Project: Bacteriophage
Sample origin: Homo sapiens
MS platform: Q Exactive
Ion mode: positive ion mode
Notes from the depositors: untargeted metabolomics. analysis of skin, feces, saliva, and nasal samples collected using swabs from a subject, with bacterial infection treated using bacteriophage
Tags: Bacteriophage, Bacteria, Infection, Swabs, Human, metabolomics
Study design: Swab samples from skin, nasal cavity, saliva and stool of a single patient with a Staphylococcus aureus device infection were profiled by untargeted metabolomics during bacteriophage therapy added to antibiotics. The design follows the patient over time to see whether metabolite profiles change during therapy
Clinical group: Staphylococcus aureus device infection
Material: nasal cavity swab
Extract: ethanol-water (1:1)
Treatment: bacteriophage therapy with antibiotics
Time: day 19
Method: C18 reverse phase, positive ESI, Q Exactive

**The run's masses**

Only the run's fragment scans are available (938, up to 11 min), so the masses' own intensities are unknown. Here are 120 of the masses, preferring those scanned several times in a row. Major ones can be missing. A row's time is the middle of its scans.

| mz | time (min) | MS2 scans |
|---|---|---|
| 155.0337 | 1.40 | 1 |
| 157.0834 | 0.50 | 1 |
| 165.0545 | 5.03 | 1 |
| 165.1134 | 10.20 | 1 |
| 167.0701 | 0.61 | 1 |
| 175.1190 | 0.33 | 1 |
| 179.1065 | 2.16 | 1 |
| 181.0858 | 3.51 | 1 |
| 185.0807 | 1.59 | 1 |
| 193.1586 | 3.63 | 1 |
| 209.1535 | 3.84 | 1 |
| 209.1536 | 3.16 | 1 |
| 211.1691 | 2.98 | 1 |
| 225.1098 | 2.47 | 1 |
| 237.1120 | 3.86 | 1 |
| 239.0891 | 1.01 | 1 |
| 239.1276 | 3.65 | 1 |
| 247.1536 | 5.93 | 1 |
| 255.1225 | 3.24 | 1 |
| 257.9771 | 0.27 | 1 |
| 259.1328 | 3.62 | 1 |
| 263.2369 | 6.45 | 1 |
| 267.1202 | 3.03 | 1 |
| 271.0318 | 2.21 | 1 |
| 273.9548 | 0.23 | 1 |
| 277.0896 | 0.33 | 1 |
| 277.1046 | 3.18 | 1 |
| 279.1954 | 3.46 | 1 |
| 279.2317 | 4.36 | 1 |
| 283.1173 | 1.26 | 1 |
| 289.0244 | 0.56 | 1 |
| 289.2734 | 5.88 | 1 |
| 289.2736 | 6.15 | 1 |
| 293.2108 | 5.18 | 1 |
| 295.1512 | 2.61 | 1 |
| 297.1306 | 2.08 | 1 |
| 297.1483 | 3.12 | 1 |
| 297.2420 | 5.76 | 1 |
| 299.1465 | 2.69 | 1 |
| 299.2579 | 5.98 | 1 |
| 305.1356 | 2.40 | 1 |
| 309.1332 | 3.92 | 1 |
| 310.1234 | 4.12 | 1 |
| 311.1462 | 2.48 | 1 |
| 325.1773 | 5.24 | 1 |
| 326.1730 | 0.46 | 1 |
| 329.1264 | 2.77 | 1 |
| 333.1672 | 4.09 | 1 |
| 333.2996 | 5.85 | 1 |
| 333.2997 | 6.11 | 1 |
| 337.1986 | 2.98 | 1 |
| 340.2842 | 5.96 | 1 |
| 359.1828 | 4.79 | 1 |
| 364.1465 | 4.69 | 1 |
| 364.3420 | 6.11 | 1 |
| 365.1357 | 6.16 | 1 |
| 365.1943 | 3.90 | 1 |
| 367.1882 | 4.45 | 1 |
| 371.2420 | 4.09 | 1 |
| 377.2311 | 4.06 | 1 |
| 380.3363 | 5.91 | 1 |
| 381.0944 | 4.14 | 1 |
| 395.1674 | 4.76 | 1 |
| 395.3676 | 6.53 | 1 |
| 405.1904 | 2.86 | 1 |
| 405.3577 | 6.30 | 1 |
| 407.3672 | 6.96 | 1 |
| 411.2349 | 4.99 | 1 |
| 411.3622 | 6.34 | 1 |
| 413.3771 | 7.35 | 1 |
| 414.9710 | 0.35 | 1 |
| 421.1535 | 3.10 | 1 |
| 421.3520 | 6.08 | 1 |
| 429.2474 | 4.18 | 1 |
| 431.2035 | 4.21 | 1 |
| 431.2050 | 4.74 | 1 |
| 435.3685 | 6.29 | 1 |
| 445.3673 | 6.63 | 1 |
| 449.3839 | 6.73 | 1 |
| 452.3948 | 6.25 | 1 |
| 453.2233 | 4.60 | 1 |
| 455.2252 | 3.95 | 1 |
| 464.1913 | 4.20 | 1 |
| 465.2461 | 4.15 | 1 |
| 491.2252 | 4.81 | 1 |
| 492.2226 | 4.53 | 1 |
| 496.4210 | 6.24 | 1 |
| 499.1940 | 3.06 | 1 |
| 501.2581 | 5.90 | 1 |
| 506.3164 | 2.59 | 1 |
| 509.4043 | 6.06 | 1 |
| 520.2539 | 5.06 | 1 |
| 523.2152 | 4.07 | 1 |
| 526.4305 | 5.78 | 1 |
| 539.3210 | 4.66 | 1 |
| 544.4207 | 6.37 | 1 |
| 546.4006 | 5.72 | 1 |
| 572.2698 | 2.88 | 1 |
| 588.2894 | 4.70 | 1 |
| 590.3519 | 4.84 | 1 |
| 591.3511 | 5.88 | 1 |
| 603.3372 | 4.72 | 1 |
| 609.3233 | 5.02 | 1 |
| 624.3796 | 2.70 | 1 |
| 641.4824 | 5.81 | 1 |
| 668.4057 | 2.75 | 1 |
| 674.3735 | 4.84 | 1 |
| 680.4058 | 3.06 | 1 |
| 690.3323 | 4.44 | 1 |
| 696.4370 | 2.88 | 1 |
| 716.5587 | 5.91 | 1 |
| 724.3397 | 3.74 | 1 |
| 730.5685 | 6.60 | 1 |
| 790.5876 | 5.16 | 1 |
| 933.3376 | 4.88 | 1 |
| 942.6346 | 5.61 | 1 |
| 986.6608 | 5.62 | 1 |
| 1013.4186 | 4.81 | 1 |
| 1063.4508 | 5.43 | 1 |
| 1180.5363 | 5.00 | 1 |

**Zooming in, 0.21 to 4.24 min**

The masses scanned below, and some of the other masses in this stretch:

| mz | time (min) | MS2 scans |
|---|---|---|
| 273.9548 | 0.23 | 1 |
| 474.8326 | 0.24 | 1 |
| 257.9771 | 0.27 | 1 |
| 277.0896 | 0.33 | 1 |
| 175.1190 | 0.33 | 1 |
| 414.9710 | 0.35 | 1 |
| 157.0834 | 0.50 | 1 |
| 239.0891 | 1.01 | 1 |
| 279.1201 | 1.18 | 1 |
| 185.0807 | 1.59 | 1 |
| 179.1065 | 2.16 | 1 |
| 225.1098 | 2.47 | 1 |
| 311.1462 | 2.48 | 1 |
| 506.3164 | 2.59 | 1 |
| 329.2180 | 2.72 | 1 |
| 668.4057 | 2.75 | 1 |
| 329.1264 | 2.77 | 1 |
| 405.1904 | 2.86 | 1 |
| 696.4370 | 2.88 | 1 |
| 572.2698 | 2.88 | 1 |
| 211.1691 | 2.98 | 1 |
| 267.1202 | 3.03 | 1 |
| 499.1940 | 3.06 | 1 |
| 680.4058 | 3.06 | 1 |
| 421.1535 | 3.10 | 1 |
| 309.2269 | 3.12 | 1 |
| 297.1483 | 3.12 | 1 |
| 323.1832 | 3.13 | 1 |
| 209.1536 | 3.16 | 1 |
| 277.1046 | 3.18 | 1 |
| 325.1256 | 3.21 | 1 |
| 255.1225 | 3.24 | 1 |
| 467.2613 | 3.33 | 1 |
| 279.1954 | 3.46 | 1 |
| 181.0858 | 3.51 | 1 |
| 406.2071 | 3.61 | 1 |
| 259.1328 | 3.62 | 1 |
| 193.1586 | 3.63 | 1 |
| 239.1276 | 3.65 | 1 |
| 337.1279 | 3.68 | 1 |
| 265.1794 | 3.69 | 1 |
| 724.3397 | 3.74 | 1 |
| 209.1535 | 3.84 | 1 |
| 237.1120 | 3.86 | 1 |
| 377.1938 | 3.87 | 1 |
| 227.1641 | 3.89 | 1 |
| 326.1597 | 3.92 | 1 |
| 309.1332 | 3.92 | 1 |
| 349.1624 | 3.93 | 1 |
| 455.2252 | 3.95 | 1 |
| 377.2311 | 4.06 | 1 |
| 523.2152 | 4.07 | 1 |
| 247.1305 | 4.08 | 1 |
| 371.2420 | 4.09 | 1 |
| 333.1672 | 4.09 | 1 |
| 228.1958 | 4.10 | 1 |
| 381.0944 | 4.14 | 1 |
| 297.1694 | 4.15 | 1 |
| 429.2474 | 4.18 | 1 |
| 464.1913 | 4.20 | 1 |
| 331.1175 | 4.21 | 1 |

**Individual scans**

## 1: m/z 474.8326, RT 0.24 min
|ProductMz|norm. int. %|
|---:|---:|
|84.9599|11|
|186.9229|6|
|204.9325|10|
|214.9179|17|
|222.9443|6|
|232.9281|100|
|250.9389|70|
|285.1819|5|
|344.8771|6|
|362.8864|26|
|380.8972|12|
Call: Likely inorganic or metal-containing ion. (p = 0.80)

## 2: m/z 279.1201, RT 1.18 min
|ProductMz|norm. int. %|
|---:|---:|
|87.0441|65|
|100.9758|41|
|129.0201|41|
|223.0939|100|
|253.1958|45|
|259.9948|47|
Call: Tentative composition C13H20NaO5+. This ion alone may not settle the call. Some main peaks are unassigned, so the spectrum may be mixed.

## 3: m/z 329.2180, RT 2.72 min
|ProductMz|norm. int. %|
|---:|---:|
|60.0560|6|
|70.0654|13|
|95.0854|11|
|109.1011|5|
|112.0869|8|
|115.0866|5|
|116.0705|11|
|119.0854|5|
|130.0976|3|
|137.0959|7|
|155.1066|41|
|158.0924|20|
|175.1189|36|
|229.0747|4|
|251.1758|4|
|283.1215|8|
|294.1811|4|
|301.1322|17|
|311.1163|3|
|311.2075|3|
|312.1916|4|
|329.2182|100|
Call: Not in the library, but it fragments like a known compound (CCCC=CC(=O)NC(CCCNC(=N)N)C(=O)O) offset by +58.0419 = +C3H6O. 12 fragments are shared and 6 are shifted. Likely C15H28N4O4, observed as [M+H]+. The link is tentative.
Peak assignments: 70.0654: C4H8N+ | 112.0869: C5H10N3+ | 115.0866: C5H11N2O+ | 116.0705: C5H10NO2+ | 130.0976: C5H12N3O+ | 137.0959: C9H13O+ | 155.1066: C9H15O2+ | 158.0924: C6H12N3O2+ | 175.1189: C6H15N4O2+ | 251.1758: C14H23N2O2+ | 311.2075: C15H27N4O3+ | 312.1916: C15H26N3O4+ | 329.2182: precursor

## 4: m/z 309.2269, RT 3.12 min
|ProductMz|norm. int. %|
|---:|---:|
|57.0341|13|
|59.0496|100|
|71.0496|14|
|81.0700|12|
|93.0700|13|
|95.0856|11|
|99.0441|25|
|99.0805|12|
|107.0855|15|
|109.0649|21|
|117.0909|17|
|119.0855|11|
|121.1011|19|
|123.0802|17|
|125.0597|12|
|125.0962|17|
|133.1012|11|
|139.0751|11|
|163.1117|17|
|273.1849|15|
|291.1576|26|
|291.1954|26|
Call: C15H33O6+; most likely C15H32O6 as [M+H]+. No structure assigned. (p = 0.93).
Peak assignments: 57.0341: C3H5O+ | 59.0496: C3H7O+ | 71.0496: C4H7O+ | 81.0700: C6H9+ | 93.0700: C7H9+ | 95.0856: C7H11+ | 99.0441: C5H7O2+ | 99.0805: C6H11O+ | 107.0855: C8H11+ | 109.0649: C7H9O+ | 117.0909: C6H13O2+ | 119.0855: C9H11+ | 121.1011: C9H13+ | 123.0802: C8H11O+ | 125.0597: C7H9O2+ | 125.0962: C8H13O+ | 133.1012: C10H13+ | 139.0751: C8H11O2+ | 163.1117: C11H15O+

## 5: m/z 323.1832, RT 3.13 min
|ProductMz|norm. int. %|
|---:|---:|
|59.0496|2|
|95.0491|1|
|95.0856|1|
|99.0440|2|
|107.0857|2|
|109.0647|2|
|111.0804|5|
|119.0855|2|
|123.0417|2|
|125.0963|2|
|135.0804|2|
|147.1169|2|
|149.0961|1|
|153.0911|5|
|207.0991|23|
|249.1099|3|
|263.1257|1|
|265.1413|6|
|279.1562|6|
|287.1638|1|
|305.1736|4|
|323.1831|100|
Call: Ion formula C16H28NaO5+; adduct and structure open. This ion alone may not settle the call. (p = 0.91).
Peak assignments: 59.0496: C3H7O+ | 95.0491: C6H7O+ | 95.0856: C7H11+ | 99.0440: C5H7O2+ | 107.0857: C8H11+ | 109.0647: C7H9O+ | 111.0804: C7H11O+ | 119.0855: C9H11+ | 123.0417: C5H8NaO2+ | 125.0963: C8H13O+ | 135.0804: C9H11O+ | 147.1169: C11H15+ | 149.0961: C10H13O+ | 153.0911: C9H13O2+ | 207.0991: C10H16NaO3+ | 249.1099: C12H18NaO4+ | 263.1257: C13H20NaO4+ | 265.1413: C13H22NaO4+ | 279.1562: C14H24NaO4+ | 323.1831: precursor

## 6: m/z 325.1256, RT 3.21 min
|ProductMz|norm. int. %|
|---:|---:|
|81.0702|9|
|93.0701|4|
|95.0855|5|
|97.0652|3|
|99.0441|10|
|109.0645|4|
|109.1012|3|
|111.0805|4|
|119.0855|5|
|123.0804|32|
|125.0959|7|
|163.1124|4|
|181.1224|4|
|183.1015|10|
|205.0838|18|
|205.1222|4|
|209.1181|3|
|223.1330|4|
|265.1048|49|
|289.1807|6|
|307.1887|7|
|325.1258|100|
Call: C14H22NaO7+; most likely C14H22O7 as [M+Na]+. No structure assigned. (p = 0.99).
Peak assignments: 81.0702: C6H9+ | 93.0701: C7H9+ | 95.0855: C7H11+ | 97.0652: C6H9O+ | 99.0441: C5H7O2+ | 109.0645: C7H9O+ | 109.1012: C8H13+ | 111.0805: C7H11O+ | 119.0855: C9H11+ | 123.0804: C8H11O+ | 125.0959: C8H13O+ | 163.1124: C11H15O+ | 181.1224: C11H17O2+ | 183.1015: C10H15O3+ | 205.0838: C10H14NaO3+ | 205.1222: C13H17O2+ | 209.1181: C12H17O3+ | 223.1330: C13H19O3+ | 265.1048: C12H18NaO5+ | 325.1258: precursor
Possible structures for C14H22O7 [M+Na]+ (probability): (5,6-diacetyloxy-3,4-dimethyloxan-2-yl)methyl acetate, CC(=O)OCC1OC(OC(C)=O)C(OC(C)=O)C(C)C1C (5%) | (3,6-diacetyloxy-4,5-dimethyloxan-2-yl)methyl acetate, CC(=O)OCC1OC(OC(C)=O)C(C)C(C)C1OC(C)=O (5%) | something else (90%)

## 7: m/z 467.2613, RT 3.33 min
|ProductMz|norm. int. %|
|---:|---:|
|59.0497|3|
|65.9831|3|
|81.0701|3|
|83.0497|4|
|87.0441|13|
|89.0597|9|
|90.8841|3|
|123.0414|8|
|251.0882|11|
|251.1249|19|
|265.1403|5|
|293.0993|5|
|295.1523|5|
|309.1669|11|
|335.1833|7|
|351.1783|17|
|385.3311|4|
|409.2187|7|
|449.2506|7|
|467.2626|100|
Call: C23H40NaO8+; most likely C23H40O8 as [M+Na]+. No structure assigned. (p = 0.92).
Peak assignments: 59.0497: C3H7O+ | 81.0701: C6H9+ | 83.0497: C5H7O+ | 87.0441: C4H7O2+ | 89.0597: C4H9O2+ | 123.0414: C5H8NaO2+ | 251.0882: C11H16NaO5+ | 251.1249: C12H20NaO4+ | 265.1403: C13H22NaO4+ | 293.0993: C13H18NaO6+ | 295.1523: C14H24NaO5+ | 309.1669: C15H26NaO5+ | 335.1833: C17H28NaO5+ | 351.1783: C17H28NaO6+ | 409.2187: C20H34NaO7+ | 449.2506: C23H38NaO7+ | 467.2626: precursor

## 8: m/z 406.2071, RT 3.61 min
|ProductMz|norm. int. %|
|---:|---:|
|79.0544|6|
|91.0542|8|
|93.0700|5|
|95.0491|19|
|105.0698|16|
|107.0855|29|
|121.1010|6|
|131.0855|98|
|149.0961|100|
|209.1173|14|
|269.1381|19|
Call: C18H32NO9+; most likely C18H28O9 as [M+NH4]+. No structure assigned. (p = 0.98).
Peak assignments: 79.0544: C6H7+ | 91.0542: C7H7+ | 93.0700: C7H9+ | 95.0491: C6H7O+ | 105.0698: C8H9+ | 107.0855: C8H11+ | 121.1010: C9H13+ | 131.0855: C10H11+ | 149.0961: C10H13O+ | 209.1173: C12H17O3+ | 269.1381: C14H21O5+
Possible structures for C18H28O9 [M+NH4]+ (probability): CC(=O)OCC(OC(C)=O)C1(C)CCC(C(C)(COC(C)=O)OC(C)=O)O1 (11%) | something else (89%)

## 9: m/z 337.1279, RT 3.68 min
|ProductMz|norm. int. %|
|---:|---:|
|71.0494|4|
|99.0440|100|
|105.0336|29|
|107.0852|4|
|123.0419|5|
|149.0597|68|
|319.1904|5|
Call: C17H21O7+; most likely C17H20O7 as [M+H]+. No structure assigned. (p = 0.87). Class: Benzene and substituted derivatives.
Peak assignments: 71.0494: C4H7O+ | 99.0440: C5H7O2+ | 105.0336: C7H5O+ | 107.0852: C8H11+ | 149.0597: C9H9O2+

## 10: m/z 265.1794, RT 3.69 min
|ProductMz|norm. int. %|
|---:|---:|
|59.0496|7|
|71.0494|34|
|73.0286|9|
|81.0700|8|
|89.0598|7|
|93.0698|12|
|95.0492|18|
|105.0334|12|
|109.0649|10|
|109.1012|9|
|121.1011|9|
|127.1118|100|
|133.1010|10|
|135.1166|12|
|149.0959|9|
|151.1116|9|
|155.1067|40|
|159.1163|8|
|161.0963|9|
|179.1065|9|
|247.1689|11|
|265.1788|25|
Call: Ion formula C16H25O3+; adduct and structure open. (p = 0.98).
Peak assignments: 59.0496: C3H7O+ | 71.0494: C4H7O+ | 73.0286: C3H5O2+ | 81.0700: C6H9+ | 93.0698: C7H9+ | 95.0492: C6H7O+ | 105.0334: C7H5O+ | 109.0649: C7H9O+ | 109.1012: C8H13+ | 121.1011: C9H13+ | 127.1118: C8H15O+ | 133.1010: C10H13+ | 135.1166: C10H15+ | 149.0959: C10H13O+ | 151.1116: C10H15O+ | 155.1067: C9H15O2+ | 159.1163: C12H15+ | 161.0963: C11H13O+ | 179.1065: C11H15O2+ | 247.1689: C16H23O2+ | 265.1788: precursor

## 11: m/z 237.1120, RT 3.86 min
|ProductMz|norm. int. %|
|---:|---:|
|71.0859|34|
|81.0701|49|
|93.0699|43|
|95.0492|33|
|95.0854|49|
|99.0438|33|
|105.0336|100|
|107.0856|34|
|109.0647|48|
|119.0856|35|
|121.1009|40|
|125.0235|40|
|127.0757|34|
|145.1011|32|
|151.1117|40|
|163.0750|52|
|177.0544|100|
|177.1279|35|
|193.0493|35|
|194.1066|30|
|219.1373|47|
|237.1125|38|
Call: C13H17O4+; most likely C13H16O4 as [M+H]+. No structure assigned. (p = 0.92).
Peak assignments: 71.0859: C5H11+ | 81.0701: C6H9+ | 93.0699: C7H9+ | 95.0492: C6H7O+ | 95.0854: C7H11+ | 99.0438: C5H7O2+ | 105.0336: C7H5O+ | 107.0856: C8H11+ | 109.0647: C7H9O+ | 119.0856: C9H11+ | 121.1009: C9H13+ | 125.0235: C6H5O3+ | 127.0757: C7H11O2+ | 145.1011: C11H13+ | 151.1117: C10H15O+ | 163.0750: C10H11O2+ | 177.0544: C10H9O3+ | 193.0493: C10H9O4+ | 237.1125: precursor

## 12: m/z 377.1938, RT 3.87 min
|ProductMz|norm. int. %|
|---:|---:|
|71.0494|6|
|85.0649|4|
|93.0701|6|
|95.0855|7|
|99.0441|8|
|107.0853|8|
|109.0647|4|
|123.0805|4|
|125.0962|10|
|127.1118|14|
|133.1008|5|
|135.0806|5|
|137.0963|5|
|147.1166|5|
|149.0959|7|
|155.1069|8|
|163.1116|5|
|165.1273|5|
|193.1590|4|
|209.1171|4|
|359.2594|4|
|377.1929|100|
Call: Ion formula C19H30NaO6+; adduct and structure open. This ion alone may not settle the call. (p = 0.94).
Peak assignments: 71.0494: C4H7O+ | 85.0649: C5H9O+ | 93.0701: C7H9+ | 95.0855: C7H11+ | 99.0441: C5H7O2+ | 107.0853: C8H11+ | 109.0647: C7H9O+ | 123.0805: C8H11O+ | 125.0962: C8H13O+ | 127.1118: C8H15O+ | 133.1008: C10H13+ | 135.0806: C9H11O+ | 137.0963: C9H13O+ | 147.1166: C11H15+ | 149.0959: C10H13O+ | 155.1069: C9H15O2+ | 163.1116: C11H15O+ | 165.1273: C11H17O+ | 193.1590: C13H21O+ | 209.1171: C12H17O3+ | 377.1929: precursor

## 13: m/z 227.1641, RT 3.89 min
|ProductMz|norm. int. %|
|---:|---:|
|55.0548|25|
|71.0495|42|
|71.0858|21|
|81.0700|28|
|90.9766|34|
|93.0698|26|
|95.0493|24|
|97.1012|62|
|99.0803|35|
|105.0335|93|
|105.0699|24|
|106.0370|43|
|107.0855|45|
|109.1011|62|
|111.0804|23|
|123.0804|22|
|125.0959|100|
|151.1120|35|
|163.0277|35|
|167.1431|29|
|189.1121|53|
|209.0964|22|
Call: C13H23O3+; most likely C13H22O3 as [M+H]+. No structure assigned. (p = 0.80).
Peak assignments: 55.0548: C4H7+ | 71.0495: C4H7O+ | 71.0858: C5H11+ | 81.0700: C6H9+ | 93.0698: C7H9+ | 95.0493: C6H7O+ | 97.1012: C7H13+ | 99.0803: C6H11O+ | 105.0335: C7H5O+ | 105.0699: C8H9+ | 107.0855: C8H11+ | 109.1011: C8H13+ | 111.0804: C7H11O+ | 123.0804: C8H11O+ | 125.0959: C8H13O+ | 151.1120: C10H15O+ | 167.1431: C11H19O+

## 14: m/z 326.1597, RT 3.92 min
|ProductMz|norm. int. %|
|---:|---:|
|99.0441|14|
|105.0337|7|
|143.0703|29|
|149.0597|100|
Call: C16H24NO6+; most likely C16H20O6 as [M+NH4]+. No structure assigned. (p = 0.99). Class: Benzene and substituted derivatives.
Peak assignments: 99.0441: C5H7O2+ | 105.0337: C7H5O+ | 143.0703: C7H11O3+ | 149.0597: C9H9O2+
Possible structures for C16H20O6 [M+NH4]+ (probability): CC(=O)CCC(=O)OCCOCCOC(=O)c1ccccc1 (in silico) (20%) | something else (80%)

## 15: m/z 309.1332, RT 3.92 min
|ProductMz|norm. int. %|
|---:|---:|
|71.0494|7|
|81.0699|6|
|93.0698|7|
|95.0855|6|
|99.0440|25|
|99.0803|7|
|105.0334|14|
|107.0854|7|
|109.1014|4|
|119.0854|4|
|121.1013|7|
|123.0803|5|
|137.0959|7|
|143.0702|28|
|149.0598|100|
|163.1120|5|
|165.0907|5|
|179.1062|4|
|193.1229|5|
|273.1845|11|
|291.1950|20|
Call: Appears at about the same time as scan 14, and together they fit one molecule, C16H20O6, as [M+NH4]+ there and [M+H]+ here. The ion is then C16H21O6+.
Peak assignments: 71.0494: C4H7O+ | 81.0699: C6H9+ | 93.0698: C7H9+ | 95.0855: C7H11+ | 99.0440: C5H7O2+ | 99.0803: C6H11O+ | 105.0334: C7H5O+ | 107.0854: C8H11+ | 109.1014: C8H13+ | 119.0854: C9H11+ | 121.1013: C9H13+ | 123.0803: C8H11O+ | 137.0959: C9H13O+ | 143.0702: C7H11O3+ | 149.0598: C9H9O2+ | 163.1120: C11H15O+ | 165.0907: C10H13O2+ | 179.1062: C11H15O2+ | 193.1229: C12H17O2+
Possible structures for C16H20O6 [M+H]+ (probability): CC(=O)CCC(=O)OCCOCCOC(=O)c1ccccc1 (in silico) (21%) | something else (79%)

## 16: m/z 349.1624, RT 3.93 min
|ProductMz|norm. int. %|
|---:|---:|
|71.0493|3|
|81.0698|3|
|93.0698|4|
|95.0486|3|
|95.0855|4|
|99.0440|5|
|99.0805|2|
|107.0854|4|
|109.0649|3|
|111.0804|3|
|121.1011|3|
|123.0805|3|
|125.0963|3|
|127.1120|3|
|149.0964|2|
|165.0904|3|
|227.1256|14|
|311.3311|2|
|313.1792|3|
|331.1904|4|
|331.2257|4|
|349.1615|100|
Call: Tentative composition C17H26NaO6+. (p = 0.59).
Peak assignments: 71.0493: C4H7O+ | 81.0698: C6H9+ | 93.0698: C7H9+ | 95.0486: C6H7O+ | 95.0855: C7H11+ | 99.0440: C5H7O2+ | 99.0805: C6H11O+ | 107.0854: C8H11+ | 109.0649: C7H9O+ | 111.0804: C7H11O+ | 121.1011: C9H13+ | 123.0805: C8H11O+ | 125.0963: C8H13O+ | 127.1120: C8H15O+ | 149.0964: C10H13O+ | 165.0904: C10H13O2+ | 227.1256: C10H20NaO4+ | 349.1615: precursor

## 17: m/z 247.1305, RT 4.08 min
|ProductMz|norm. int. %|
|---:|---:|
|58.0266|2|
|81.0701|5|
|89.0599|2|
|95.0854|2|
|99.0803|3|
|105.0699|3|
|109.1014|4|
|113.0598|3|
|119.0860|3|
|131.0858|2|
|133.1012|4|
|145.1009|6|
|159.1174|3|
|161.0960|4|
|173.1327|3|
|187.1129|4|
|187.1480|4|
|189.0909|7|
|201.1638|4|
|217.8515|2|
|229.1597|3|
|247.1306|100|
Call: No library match. No confident formula. Small ions: 133.1012 C10H13+, 119.0860 C9H11+, 113.0598 C6H9O2+, 109.1014 C8H13+, 105.0699 C8H9+, 99.0803 C6H11O+, 95.0854 C7H11+, 89.0599 C4H9O2+, 81.0701 C6H9+. Often a marker: 89.0599 (polyethylene glycol unit); isomers are possible.

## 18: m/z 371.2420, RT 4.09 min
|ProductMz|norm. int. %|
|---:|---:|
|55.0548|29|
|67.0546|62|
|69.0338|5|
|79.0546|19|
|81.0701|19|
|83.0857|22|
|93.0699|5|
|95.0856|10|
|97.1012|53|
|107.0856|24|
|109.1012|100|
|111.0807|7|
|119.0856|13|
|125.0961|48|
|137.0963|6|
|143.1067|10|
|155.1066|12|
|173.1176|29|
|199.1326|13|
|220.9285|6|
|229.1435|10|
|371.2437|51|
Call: C20H35O6+; most likely C20H34O6 as [M+H]+. No structure assigned. (p = 0.79).
Peak assignments: 55.0548: C4H7+ | 67.0546: C5H7+ | 69.0338: C4H5O+ | 79.0546: C6H7+ | 81.0701: C6H9+ | 83.0857: C6H11+ | 93.0699: C7H9+ | 95.0856: C7H11+ | 97.1012: C7H13+ | 107.0856: C8H11+ | 109.1012: C8H13+ | 111.0807: C7H11O+ | 119.0856: C9H11+ | 125.0961: C8H13O+ | 137.0963: C9H13O+ | 143.1067: C8H15O2+ | 155.1066: C9H15O2+ | 173.1176: C9H17O3+ | 199.1326: C11H19O3+ | 229.1435: C12H21O4+ | 371.2437: precursor

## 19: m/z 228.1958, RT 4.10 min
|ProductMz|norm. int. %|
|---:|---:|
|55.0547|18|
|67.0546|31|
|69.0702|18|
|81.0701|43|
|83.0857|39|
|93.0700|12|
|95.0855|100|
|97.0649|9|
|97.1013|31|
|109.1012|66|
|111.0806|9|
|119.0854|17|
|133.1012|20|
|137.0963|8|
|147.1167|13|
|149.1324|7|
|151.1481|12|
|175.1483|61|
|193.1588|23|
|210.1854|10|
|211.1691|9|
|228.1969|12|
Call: Ion formula C13H26NO2+; adduct and structure open. (p = 1.00). Class: Fatty Acyls.
Peak assignments: 55.0547: C4H7+ | 67.0546: C5H7+ | 69.0702: C5H9+ | 81.0701: C6H9+ | 83.0857: C6H11+ | 93.0700: C7H9+ | 95.0855: C7H11+ | 97.0649: C6H9O+ | 97.1013: C7H13+ | 109.1012: C8H13+ | 111.0806: C7H11O+ | 119.0854: C9H11+ | 133.1012: C10H13+ | 147.1167: C11H15+ | 149.1324: C11H17+ | 151.1481: C11H19+ | 175.1483: C13H19+ | 193.1588: C13H21O+ | 210.1854: C13H24NO+ | 211.1691: C13H23O2+ | 228.1969: precursor

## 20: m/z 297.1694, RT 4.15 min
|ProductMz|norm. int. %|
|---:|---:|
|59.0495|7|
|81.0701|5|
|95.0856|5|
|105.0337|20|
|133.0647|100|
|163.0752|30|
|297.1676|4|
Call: Ion formula C16H25O5+; adduct and structure open. (p = 0.92).
Peak assignments: 59.0495: C3H7O+ | 81.0701: C6H9+ | 95.0856: C7H11+ | 105.0337: C7H5O+ | 133.0647: C9H9O+ | 163.0752: C10H11O2+ | 297.1676: precursor

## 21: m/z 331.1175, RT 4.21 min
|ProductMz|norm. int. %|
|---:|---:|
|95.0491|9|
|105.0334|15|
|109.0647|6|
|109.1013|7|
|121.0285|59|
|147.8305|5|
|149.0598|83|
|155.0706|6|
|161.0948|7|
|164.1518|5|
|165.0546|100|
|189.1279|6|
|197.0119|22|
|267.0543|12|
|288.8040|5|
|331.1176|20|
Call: Tentative composition C18H19O6+. (p = 0.82).
Peak assignments: 95.0491: C6H7O+ | 105.0334: C7H5O+ | 109.0647: C7H9O+ | 109.1013: C8H13+ | 121.0285: C7H5O2+ | 149.0598: C9H9O2+ | 155.0706: C8H11O3+ | 165.0546: C9H9O3+ | 331.1176: precursor
Possible structures for C18H18O6 [M+H]+ (probability): O=C(OCCOCCOC(=O)c1ccc(O)cc1)c1ccccc1 (in silico) (9%) | O=C(OCCOCCOC(=O)c1ccccc1O)c1ccccc1 (in silico) (8%) | something else (83%)

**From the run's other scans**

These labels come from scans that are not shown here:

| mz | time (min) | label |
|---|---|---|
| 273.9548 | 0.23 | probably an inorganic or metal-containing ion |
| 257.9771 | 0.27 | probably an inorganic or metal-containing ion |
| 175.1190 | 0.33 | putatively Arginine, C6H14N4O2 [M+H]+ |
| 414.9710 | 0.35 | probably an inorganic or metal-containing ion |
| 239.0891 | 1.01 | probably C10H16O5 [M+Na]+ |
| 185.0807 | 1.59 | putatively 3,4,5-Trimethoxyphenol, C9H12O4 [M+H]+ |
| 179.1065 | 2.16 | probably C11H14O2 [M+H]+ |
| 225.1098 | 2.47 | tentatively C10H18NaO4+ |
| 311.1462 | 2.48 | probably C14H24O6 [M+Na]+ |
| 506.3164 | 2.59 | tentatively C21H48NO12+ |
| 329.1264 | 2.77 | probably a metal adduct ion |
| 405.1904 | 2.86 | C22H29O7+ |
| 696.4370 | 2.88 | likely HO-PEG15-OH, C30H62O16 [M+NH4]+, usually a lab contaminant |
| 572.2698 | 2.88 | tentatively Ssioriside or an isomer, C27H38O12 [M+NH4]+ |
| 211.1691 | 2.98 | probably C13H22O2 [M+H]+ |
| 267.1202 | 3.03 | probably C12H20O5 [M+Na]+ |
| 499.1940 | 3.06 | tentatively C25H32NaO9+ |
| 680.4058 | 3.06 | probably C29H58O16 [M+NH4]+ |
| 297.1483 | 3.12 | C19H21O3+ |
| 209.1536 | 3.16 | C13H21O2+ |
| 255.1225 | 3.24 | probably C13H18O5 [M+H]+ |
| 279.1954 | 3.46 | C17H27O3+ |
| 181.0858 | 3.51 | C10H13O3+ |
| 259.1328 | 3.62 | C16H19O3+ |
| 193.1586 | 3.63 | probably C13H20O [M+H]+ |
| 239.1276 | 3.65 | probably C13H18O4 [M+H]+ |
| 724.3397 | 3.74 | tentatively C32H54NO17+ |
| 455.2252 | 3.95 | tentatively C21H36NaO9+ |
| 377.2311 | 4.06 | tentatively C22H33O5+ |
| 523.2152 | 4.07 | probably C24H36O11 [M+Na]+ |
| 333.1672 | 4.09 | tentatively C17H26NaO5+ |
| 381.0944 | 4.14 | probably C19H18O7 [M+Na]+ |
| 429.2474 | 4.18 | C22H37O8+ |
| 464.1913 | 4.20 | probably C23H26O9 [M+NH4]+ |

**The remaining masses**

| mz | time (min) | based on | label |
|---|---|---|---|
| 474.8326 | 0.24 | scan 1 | probably an inorganic or metal-containing ion |
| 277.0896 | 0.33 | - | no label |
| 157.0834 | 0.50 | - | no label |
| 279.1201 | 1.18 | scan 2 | tentatively C13H20NaO5+ (the spectrum may be mixed) |
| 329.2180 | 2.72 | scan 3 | probably C15H28N4O4 [M+H]+ |
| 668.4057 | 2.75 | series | probably a PEG-type polymer or detergent, in a series with steps of C2H4O |
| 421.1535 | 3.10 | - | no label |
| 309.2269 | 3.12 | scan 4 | probably C15H32O6 [M+H]+ |
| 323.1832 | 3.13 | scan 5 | probably C16H28NaO5+ |
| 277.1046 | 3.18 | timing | probably [M+Na]+ of the molecule that gives 255.1225 (C13H18O5) |
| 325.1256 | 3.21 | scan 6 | probably C14H22O7 [M+Na]+ |
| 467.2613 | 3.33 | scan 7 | probably C23H40O8 [M+Na]+ |
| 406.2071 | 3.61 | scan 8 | probably C18H28O9 [M+NH4]+ |
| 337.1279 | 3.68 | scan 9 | probably C17H20O7 [M+H]+ |
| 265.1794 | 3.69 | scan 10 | C16H25O3+ |
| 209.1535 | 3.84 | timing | probably [M+H-H2O]+ of the molecule that gives 227.1641 (C13H22O3) |
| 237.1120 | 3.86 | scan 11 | probably C13H16O4 [M+H]+ |
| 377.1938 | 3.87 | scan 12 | probably C19H30NaO6+ |
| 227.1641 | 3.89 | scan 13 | probably C13H22O3 [M+H]+ |
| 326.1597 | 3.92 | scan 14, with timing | probably [M+NH4]+ of the molecule that gives 309.1332 (C16H20O6) |
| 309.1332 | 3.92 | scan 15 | probably C16H20O6 [M+H]+ |
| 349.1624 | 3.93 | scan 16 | tentatively C17H26NaO6+ |
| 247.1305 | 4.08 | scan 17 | no label |
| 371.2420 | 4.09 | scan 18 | probably C20H34O6 [M+H]+ |
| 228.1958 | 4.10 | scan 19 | C13H26NO2+ |
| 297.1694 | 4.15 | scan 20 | C16H25O5+ |
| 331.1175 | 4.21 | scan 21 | tentatively C18H19O6+ |

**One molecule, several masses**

- At 3.24 min, 2 masses probably come from one molecule, C13H18O5: 255.1225 [M+H]+ and 277.1046 [M+Na]+.
- At 3.89 min, 2 masses probably come from one molecule, C13H22O3: 227.1641 [M+H]+ and 209.1535 [M+H-H2O]+.
- At 3.92 min, 2 masses probably come from one molecule, C16H20O6: 309.1332 [M+H]+ and 326.1597 [M+NH4]+.